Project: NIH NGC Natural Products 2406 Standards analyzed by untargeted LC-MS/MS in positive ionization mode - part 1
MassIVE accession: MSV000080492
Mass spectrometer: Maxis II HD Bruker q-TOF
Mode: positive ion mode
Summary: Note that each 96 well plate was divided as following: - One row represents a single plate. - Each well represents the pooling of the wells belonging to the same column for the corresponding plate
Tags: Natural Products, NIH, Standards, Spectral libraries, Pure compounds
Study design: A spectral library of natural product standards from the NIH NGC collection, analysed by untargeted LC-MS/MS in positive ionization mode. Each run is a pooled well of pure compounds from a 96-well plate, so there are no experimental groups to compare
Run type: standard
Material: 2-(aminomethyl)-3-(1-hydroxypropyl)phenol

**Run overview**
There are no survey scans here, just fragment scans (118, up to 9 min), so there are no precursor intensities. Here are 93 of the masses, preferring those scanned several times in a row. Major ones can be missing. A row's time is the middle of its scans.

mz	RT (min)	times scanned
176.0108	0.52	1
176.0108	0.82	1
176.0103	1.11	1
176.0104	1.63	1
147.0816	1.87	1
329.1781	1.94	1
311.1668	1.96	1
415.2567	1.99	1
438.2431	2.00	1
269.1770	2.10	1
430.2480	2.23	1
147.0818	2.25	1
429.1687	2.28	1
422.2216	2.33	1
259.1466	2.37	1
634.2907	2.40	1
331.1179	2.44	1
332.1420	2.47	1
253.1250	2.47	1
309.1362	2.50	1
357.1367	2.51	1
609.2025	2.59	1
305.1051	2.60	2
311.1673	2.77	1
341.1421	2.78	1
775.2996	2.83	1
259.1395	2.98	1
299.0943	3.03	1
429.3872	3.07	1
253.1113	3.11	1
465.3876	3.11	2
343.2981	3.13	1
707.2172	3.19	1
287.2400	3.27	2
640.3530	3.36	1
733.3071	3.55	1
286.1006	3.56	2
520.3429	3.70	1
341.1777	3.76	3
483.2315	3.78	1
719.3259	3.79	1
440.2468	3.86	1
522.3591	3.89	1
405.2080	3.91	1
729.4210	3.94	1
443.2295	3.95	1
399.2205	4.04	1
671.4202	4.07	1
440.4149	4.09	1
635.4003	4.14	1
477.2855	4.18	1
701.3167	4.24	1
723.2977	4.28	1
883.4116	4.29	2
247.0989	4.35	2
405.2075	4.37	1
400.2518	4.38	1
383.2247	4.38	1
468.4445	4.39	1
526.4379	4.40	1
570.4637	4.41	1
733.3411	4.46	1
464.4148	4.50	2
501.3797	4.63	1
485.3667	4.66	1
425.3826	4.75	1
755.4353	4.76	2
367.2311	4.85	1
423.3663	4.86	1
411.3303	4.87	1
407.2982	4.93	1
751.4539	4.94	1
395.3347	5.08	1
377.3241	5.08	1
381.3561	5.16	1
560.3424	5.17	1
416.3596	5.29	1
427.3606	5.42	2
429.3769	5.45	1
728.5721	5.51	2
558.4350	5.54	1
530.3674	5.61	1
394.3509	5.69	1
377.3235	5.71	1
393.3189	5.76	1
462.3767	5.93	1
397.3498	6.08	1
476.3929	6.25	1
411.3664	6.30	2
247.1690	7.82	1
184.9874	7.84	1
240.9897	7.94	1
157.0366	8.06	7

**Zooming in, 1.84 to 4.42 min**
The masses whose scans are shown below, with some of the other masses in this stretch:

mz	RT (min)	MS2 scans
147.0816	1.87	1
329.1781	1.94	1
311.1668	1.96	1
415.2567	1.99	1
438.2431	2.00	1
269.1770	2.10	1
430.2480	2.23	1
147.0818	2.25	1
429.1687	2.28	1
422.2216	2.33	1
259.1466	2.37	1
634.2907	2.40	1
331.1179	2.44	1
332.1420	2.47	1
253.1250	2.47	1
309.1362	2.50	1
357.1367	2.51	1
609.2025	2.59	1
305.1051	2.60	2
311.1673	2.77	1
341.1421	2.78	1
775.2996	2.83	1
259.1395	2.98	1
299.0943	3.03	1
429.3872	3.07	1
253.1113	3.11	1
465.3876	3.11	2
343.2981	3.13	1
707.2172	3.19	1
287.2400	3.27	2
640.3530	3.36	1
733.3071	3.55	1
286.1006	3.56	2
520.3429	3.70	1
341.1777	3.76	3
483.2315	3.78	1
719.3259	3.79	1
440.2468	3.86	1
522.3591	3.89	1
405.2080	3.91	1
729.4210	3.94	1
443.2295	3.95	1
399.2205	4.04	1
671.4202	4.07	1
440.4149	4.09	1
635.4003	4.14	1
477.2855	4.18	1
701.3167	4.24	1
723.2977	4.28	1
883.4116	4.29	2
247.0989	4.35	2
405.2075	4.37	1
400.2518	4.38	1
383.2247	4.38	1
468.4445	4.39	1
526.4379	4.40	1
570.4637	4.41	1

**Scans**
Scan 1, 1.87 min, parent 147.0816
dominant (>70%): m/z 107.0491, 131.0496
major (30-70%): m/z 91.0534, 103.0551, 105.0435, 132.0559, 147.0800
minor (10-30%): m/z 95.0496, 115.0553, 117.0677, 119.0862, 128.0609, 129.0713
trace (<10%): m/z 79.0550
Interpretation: Fragment formulas: 131.0496 C9H7O+, 107.0491 C7H7O+, 103.0551 C8H7+. Ion C10H11O+, likely [M+H]+ of C10H10O; structure open. (p = 0.86).
Possible structures for C10H10O [M+H]+ (probability):
19% 4-Phenyl-3-buten-2-one, CC(=O)C=Cc1ccccc1
81% other

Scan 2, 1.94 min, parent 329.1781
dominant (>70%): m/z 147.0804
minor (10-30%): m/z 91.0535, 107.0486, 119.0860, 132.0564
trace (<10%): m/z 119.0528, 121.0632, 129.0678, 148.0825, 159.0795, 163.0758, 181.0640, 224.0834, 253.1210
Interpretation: Fragments: 147.0804 C10H11O+, 119.0860 C9H11+, 107.0486 C7H7O+. Ion formula probably C20H25O4+. (p = 0.84)

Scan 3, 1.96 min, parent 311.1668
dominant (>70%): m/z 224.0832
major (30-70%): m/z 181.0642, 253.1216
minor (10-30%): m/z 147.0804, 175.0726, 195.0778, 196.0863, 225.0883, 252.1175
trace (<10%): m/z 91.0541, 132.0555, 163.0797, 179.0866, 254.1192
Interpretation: Fragments: 253.1216 C17H17O2+, 181.0642 C13H9O+, 179.0866 C14H11+, 147.0804 C10H11O+, 91.0541 C7H7+. Ion formula probably C20H23O3+. (p = 0.52)

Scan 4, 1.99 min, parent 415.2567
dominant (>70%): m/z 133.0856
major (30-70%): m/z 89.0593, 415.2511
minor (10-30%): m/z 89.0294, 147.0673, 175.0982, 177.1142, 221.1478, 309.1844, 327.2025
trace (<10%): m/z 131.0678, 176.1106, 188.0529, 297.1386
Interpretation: Fragments: 327.2025 C14H31O8+, 177.1142 C8H17O4+, 133.0856 C6H13O3+, 89.0593 C4H9O2+. Likely Nonaethylene glycol, OCCOCCOCCOCCOCCOCCOCCOCCOCCO (C18H38O10, [M+H]+). (p = 0.78).
Possible structures for C18H38O10 [M+H]+ (probability):
78% Nonaethylene glycol, OCCOCCOCCOCCOCCOCCOCCOCCOCCO
22% other

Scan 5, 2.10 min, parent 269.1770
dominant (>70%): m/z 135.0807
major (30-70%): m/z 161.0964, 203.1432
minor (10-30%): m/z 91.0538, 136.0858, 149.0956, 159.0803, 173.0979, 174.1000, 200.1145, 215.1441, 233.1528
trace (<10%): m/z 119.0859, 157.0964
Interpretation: Fragment formulas: 233.1528 C15H21O2+, 215.1441 C15H19O+, 203.1432 C14H19O+, 173.0979 C12H13O+, 149.0956 C10H13O+, 135.0807 C9H11O+. Likely CC1=CC(=O)C2C(C)(C)C(O)CCC2(C)C1(O)CO (C15H24O4, [M+H]+). (p = 0.82). Class: Organooxygen compounds.
Possible structures for C15H24O4 [M+H]+ (probability):
82% CC1=CC(=O)C2C(C)(C)C(O)CCC2(C)C1(O)CO
3% CC1(C)CCCC2(C)C1C(=O)C=C(CO)C2(O)CO
15% other

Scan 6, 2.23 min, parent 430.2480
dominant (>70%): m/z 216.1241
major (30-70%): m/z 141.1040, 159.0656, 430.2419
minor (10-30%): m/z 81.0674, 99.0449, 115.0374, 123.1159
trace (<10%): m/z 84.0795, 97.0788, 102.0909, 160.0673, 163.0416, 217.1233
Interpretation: Peaks explained: 216.1241 C10H18NO4+, 159.0656 C7H11O4+, 123.1159 C9H15+, 115.0374 C5H7O3+. Likely COC(=O)CCC(=O)OCCN1C(C)(C)CC(OC(=O)CCC(=O)OC)CC1(C)C (C21H35NO8, [M+H]+). (p = 0.75).
Possible structures for C21H35NO8 [M+H]+ (probability):
75% COC(=O)CCC(=O)OCCN1C(C)(C)CC(OC(=O)CCC(=O)OC)CC1(C)C
25% other

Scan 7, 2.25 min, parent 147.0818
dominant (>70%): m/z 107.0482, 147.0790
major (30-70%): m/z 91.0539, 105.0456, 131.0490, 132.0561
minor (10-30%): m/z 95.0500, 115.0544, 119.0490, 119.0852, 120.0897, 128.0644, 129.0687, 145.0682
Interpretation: Peaks explained: 107.0482 C7H7O+, 91.0539 C7H7+. Ion C10H11O+, likely [M+H]+ of C10H10O; structure open. (p = 0.85).
Possible structures for C10H10O [M+H]+ (probability):
19% 4-Phenyl-3-buten-2-one, CC(=O)C=Cc1ccccc1
81% other

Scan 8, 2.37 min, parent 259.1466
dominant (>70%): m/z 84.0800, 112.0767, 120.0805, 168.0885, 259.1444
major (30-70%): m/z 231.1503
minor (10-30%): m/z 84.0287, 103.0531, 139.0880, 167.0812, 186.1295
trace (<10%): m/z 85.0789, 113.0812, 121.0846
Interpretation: Assigned product ions: 120.0805 C8H10N+, 112.0767 C6H10NO+, 84.0800 C5H10N+. Ion C15H19N2O2+, likely [M+H]+ of C15H18N2O2; structure open. (p = 0.86).
Possible structures for C15H18N2O2 [M+H]+ (probability):
30% O=C1NC(Cc2ccccc2)C(=O)N2CCCCC12
5% 3-benzyl-6-(2-methylpropylidene)piperazine-2,5-dione, CC(C)C=C1NC(=O)C(Cc2ccccc2)NC1=O
65% other

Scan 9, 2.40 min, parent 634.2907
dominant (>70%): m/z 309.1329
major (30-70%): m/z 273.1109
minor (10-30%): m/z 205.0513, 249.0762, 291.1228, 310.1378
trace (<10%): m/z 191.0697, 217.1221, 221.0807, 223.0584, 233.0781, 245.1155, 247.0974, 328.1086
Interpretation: Assigned product ions: 309.1329 C16H21O6+, 291.1228 C16H19O5+, 273.1109 C16H17O4+. The ion is C32H44NO12+. (p = 0.98)

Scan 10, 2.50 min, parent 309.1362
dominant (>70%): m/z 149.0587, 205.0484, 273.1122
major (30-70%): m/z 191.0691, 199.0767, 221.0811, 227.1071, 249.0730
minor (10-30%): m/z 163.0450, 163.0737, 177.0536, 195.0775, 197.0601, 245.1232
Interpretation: Assigned ions: 273.1122 C16H17O4+, 249.0730 C13H13O5+, 221.0811 C12H13O4+, 205.0484 C11H9O4+, 191.0691 C11H11O3+, 149.0587 C9H9O2+. Likely 3-(2,4-dihydroxypentyl)-6,8-dimethoxyisochromen-1-one, COc1cc(OC)c2c(=O)oc(CC(O)CC(C)O)cc2c1 (C16H20O6, [M+H]+). (p = 0.80). Class: Isocoumarins and derivatives.
Possible structures for C16H20O6 [M+H]+ (probability):
80% 3-(2,4-dihydroxypentyl)-6,8-dimethoxyisochromen-1-one, COc1cc(OC)c2c(=O)oc(CC(O)CC(C)O)cc2c1
20% other

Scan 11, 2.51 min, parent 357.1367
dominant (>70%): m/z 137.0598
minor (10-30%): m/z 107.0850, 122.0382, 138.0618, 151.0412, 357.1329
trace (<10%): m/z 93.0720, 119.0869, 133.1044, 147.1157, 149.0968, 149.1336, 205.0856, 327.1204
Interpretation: Assigned ions: 205.0856 C12H13O3+, 149.0968 C10H13O+, 137.0598 C8H9O2+, 107.0850 C8H11+. Ion formula probably C20H21O6+. (p = 0.52)

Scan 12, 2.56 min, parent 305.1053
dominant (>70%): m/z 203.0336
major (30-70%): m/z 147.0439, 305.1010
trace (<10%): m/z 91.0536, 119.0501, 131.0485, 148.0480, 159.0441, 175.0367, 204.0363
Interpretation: Assigned ions: 203.0336 C11H7O4+, 147.0439 C9H7O2+. Likely Oxypeucedanin, CC(C)(O)C(O)COc1c2ccoc2cc2oc(=O)ccc12 (C16H16O6, [M+H]+). (p = 0.81). Class: Coumarins and derivatives.
Possible structures for C16H16O6 [M+H]+ (probability):
81% Oxypeucedanin, CC(C)(O)C(O)COc1c2ccoc2cc2oc(=O)ccc12
19% other

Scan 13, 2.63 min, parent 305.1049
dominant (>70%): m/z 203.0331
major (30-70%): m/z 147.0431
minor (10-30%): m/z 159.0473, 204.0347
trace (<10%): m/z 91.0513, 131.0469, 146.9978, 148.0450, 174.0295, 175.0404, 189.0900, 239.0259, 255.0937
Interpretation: Likely Oxypeucedanin, CC(C)(O)C(O)COc1c2ccoc2cc2oc(=O)ccc12 (C16H16O6, [M+H]+). (p = 0.79). Class: Coumarins and derivatives.
Possible structures for C16H16O6 [M+H]+ (probability):
79% Oxypeucedanin, CC(C)(O)C(O)COc1c2ccoc2cc2oc(=O)ccc12
21% other

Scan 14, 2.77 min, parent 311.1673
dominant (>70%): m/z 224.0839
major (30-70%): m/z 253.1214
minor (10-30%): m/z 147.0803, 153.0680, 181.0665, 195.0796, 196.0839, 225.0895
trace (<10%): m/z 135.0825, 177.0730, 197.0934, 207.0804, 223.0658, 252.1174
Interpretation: Assigned product ions: 253.1214 C17H17O2+, 181.0665 C13H9O+, 147.0803 C10H11O+. Ion formula probably C20H23O3+. (p = 0.68)

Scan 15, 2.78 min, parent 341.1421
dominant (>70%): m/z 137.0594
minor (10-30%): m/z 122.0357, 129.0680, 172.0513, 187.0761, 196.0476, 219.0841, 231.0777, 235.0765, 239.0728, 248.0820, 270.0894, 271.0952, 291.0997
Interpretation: Ion formula probably C20H21O5+. This scan alone may not settle the call. (p = 0.68)

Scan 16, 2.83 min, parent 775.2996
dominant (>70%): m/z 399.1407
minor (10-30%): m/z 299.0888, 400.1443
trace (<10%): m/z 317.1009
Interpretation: Ion formula probably C40H48NaO14+. This scan alone may not settle the call. (p = 0.69)

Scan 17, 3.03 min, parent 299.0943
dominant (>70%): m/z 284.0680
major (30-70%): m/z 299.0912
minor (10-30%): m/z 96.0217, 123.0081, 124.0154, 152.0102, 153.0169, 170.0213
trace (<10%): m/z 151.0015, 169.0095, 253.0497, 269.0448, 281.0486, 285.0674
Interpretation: Assigned ions: 253.0497 C15H9O4+, 153.0169 C7H5O4+. Ion formula probably C17H15O5+. (p = 0.69)

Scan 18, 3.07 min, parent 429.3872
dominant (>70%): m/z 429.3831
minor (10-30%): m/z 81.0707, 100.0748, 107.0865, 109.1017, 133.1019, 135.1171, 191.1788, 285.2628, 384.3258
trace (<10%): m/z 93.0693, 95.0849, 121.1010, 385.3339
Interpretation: Peaks explained: 384.3258 C26H42NO+, 191.1788 C14H23+, 135.1171 C10H15+, 133.1019 C10H13+, 107.0865 C8H11+, 100.0748 C5H10NO+. Ion C28H49N2O+, likely [M+H]+ of C28H48N2O; structure open. (p = 0.95). Class: Steroids and steroid derivatives.
Possible structures for C28H48N2O [M+H]+ (probability):
21% Epipachysamine E, CC(C)=CC(=O)NC1CCC2(C)C(CCC3C2CCC2(C)C3CCC2C(C)N(C)C)C1
6% CC=C(C)C(=O)NC1CCC2(C)C(CCC3C2CCC2(C)C3CCC2C(C)N(C)C)C1
73% other

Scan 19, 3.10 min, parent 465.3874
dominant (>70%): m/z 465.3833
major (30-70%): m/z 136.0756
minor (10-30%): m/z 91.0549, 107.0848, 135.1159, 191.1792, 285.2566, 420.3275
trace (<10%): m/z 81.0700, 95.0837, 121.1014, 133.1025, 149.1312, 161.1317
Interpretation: Ion C31H49N2O+, likely [M+H]+ of C31H48N2O; structure open. (p = 0.97) Class: Steroids and steroid derivatives.

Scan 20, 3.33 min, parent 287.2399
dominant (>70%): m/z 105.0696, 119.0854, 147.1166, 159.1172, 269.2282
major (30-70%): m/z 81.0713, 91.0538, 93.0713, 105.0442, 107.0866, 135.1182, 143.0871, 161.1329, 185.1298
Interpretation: Fragments: 159.1172 C12H15+, 105.0696 C8H9+. Ion formula probably C20H31O+. (p = 0.80)

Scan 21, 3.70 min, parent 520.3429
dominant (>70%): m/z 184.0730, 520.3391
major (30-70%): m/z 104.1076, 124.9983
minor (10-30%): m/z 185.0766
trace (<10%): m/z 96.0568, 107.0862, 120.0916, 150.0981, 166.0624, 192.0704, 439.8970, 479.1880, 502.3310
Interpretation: Assigned product ions: 184.0730 C5H15NO4P+, 166.0624 C5H13NO3P+, 124.9983 C2H6O4P+, 104.1076 C5H14NO+. Ion C26H51NO7P+, likely [M+H]+ of C26H50NO7P; structure open. (p = 0.94) Class: Glycerophospholipids.

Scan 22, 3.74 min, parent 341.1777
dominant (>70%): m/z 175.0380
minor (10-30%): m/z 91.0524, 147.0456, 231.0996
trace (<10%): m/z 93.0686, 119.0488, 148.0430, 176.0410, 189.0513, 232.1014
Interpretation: Ion formula probably C21H25O4+. (p = 0.52)

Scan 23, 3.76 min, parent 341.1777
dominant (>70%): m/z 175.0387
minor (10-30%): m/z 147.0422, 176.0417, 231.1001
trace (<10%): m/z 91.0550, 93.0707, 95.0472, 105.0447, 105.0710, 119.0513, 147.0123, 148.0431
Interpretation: Peaks explained: 231.1001 C14H15O3+, 175.0387 C10H7O3+, 147.0422 C9H7O2+. Ion formula probably C21H25O4+. (p = 0.52)

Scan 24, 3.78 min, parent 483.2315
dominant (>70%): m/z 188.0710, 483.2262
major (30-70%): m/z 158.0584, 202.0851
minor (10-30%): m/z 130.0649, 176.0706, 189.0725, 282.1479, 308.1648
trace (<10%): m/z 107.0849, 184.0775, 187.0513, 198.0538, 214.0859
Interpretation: Fragment formulas: 282.1479 C18H20NO2+, 202.0851 C12H12NO2+, 188.0710 C11H10NO2+, 158.0584 C10H8NO+. Ion C30H31N2O4+, likely [M+H]+ of C30H30N2O4; structure open. (p = 0.88). Class: Quinolines and derivatives.
Possible structures for C30H30N2O4 [M+H]+ (probability):
6% Cn1c(=O)c2c(c3ccccc31)OC1(C)CCC2C2C1c1c(c3ccccc3n(C)c1=O)OC2(C)C
5% CC1=CC2c3c(c4ccccc4n(C)c3=O)OC(c3c(O)c4ccccc4n(C)c3=O)C2C(C)(C)C1
4% paraensidimerin C, Cn1c(=O)c2c(c3ccccc31)OC1(C)CC2C2C(C1)c1c(c3ccccc3n(C)c1=O)OC2(C)C
85% other

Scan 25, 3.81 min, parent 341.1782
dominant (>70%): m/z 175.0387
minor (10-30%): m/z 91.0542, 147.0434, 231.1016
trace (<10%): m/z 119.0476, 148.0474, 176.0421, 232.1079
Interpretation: Assigned ions: 231.1016 C14H15O3+, 175.0387 C10H7O3+, 147.0434 C9H7O2+, 91.0542 C7H7+. Ion formula probably C21H25O4+. (p = 0.52)

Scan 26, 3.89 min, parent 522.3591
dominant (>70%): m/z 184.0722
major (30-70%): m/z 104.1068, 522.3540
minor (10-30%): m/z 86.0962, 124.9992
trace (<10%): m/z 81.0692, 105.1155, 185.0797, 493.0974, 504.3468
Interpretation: Ion formula probably C26H53NO7P+. This scan alone may not settle the call. (p = 0.76)

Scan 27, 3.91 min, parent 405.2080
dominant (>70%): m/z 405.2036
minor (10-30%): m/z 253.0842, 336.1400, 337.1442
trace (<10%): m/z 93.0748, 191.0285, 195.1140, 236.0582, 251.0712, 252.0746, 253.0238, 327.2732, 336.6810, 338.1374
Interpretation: Ion formula probably C24H30NaO4+. This ion alone may not settle the call.

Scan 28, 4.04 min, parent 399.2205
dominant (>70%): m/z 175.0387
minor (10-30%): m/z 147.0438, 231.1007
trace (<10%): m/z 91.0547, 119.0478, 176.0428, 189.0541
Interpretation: Peaks explained: 231.1007 C14H15O3+, 175.0387 C10H7O3+, 147.0438 C9H7O2+, 91.0547 C7H7+. Ion formula probably C24H31O5+. (p = 0.71)

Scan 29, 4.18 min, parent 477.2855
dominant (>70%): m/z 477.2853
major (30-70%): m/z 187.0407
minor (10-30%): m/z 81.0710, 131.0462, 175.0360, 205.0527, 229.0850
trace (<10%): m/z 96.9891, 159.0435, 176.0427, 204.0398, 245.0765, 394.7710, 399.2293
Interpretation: Ion formula probably C25H42NaO7+. This ion alone may not settle the call. (p = 0.74)

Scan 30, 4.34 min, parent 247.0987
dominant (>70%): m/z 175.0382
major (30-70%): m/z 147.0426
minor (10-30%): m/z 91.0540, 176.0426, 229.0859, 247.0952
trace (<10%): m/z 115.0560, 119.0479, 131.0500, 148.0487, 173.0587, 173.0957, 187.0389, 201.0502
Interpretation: Assigned ions: 175.0382 C10H7O3+, 147.0426 C9H7O2+. Ion C14H15O4+, likely [M+H]+ of C14H14O4; structure open. (p = 0.92). Class: Coumarins and derivatives.
Possible structures for C14H14O4 [M+H]+ (probability):
8% CC1(C)Oc2ccc3ccc(=O)oc3c2CC1O
5% CC1(CO)CCc2c(ccc3ccc(=O)oc23)O1
87% other

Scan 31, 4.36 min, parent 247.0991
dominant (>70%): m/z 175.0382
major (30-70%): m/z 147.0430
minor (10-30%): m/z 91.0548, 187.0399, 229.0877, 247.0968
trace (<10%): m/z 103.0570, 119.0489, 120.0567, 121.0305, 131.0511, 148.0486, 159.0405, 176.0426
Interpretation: Fragments: 229.0877 C14H13O3+, 187.0399 C11H7O3+, 175.0382 C10H7O3+, 147.0430 C9H7O2+, 119.0489 C8H7O+, 91.0548 C7H7+. Ion C14H15O4+, likely [M+H]+ of C14H14O4; structure open. (p = 0.91). Class: Coumarins and derivatives.
Possible structures for C14H14O4 [M+H]+ (probability):
8% CC1(C)Oc2ccc3ccc(=O)oc3c2CC1O
5% CC1(CO)CCc2c(ccc3ccc(=O)oc23)O1
87% other

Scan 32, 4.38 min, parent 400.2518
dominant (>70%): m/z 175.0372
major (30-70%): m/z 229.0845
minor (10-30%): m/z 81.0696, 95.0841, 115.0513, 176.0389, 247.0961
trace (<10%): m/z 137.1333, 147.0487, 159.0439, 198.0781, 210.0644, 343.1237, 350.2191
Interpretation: Fragment formulas: 247.0961 C14H15O4+, 229.0845 C14H13O3+, 175.0372 C10H7O3+. Ion formula probably C24H34NO4+. (p = 0.52)

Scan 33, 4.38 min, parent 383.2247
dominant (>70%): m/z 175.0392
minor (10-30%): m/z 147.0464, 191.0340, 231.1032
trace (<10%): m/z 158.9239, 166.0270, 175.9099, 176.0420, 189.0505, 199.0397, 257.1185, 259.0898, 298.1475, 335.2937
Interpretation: Fragment formulas: 231.1032 C14H15O3+, 175.0392 C10H7O3+. Ion formula probably C24H31O4+. (p = 0.54)

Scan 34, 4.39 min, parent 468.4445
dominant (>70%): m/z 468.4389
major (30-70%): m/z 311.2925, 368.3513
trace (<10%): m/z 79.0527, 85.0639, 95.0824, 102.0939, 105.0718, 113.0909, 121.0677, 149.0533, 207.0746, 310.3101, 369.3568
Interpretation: Assigned ions: 368.3513 C23H46NO2+, 311.2925 C20H39O2+, 85.0639 C5H9O+. Tentatively CCCCCCCCCCCCCCCCCC(=O)OCCN1C(C)(C)CC(O)CC1(C)C or a related isomer (C29H57NO3, [M+H]+). (p = 0.67)

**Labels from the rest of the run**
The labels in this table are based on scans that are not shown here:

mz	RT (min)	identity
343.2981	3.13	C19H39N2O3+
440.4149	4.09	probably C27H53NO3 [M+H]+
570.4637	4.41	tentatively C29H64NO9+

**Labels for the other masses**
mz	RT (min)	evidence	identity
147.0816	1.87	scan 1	probably C10H10O [M+H]+
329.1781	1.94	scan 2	tentatively C20H25O4+
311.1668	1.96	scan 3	tentatively C20H23O3+
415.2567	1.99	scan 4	likely Nonaethylene glycol, C18H38O10 [M+H]+, usually a lab contaminant
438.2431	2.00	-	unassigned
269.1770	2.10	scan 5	likely CC1=CC(=O)C2C(C)(C)C(O)CCC2(C)C1(O)CO, C15H24O4 [M+H]+
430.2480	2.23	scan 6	likely COC(=O)CCC(=O)OCCN1C(C)(C)CC(OC(=O)CCC(=O)OC)CC1(C)C, C21H35NO8 [M+H]+, usually a lab contaminant
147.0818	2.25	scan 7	probably C10H10O [M+H]+
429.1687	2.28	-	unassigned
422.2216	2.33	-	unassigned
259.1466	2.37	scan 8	probably C15H18N2O2 [M+H]+
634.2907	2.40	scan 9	C32H44NO12+
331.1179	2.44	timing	probably [M+Na]+ of the molecule that gives 309.1362 (C16H20O6)
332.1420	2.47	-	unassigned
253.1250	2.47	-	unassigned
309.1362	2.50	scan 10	likely 3-(2,4-dihydroxypentyl)-6,8-dimethoxyisochromen-1-one, C16H20O6 [M+H]+
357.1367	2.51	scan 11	tentatively C20H21O6+
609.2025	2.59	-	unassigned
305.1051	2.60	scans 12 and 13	likely Oxypeucedanin, C16H16O6 [M+H]+
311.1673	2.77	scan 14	tentatively C20H23O3+
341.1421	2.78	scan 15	tentatively C20H21O5+
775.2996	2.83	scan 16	tentatively C40H48NaO14+
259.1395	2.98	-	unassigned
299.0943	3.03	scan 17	tentatively C17H15O5+
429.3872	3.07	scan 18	probably C28H48N2O [M+H]+
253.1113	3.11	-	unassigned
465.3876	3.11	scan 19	probably C31H48N2O [M+H]+
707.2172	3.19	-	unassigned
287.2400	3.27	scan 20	tentatively C20H31O+
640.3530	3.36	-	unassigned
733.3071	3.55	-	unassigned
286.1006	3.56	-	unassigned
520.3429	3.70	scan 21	probably C26H50NO7P [M+H]+
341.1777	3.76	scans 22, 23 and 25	tentatively C21H25O4+
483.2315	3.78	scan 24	probably C30H30N2O4 [M+H]+
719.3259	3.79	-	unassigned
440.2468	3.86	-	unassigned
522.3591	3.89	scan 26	tentatively C26H53NO7P+
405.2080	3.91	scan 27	tentatively C24H30NaO4+
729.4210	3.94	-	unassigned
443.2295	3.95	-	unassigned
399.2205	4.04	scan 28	tentatively C24H31O5+
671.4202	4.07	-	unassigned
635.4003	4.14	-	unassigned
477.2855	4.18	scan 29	tentatively C25H42NaO7+
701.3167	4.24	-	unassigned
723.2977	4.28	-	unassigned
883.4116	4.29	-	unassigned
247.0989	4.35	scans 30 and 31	probably C14H14O4 [M+H]+
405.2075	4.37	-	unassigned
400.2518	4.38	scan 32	tentatively C24H34NO4+
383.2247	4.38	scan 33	tentatively C24H31O4+
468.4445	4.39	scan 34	tentatively CCCCCCCCCCCCCCCCCC(=O)OCCN1C(C)(C)CC(O)CC1(C)C or an isomer, C29H57NO3 [M+H]+, usually a lab contaminant
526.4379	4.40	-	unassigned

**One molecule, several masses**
- At 2.50 min, 2 masses probably come from one molecule, likely 3-(2,4-dihydroxypentyl)-6,8-dimethoxyisochromen-1-one (C16H20O6): 309.1362 [M+H]+ and 331.1179 [M+Na]+.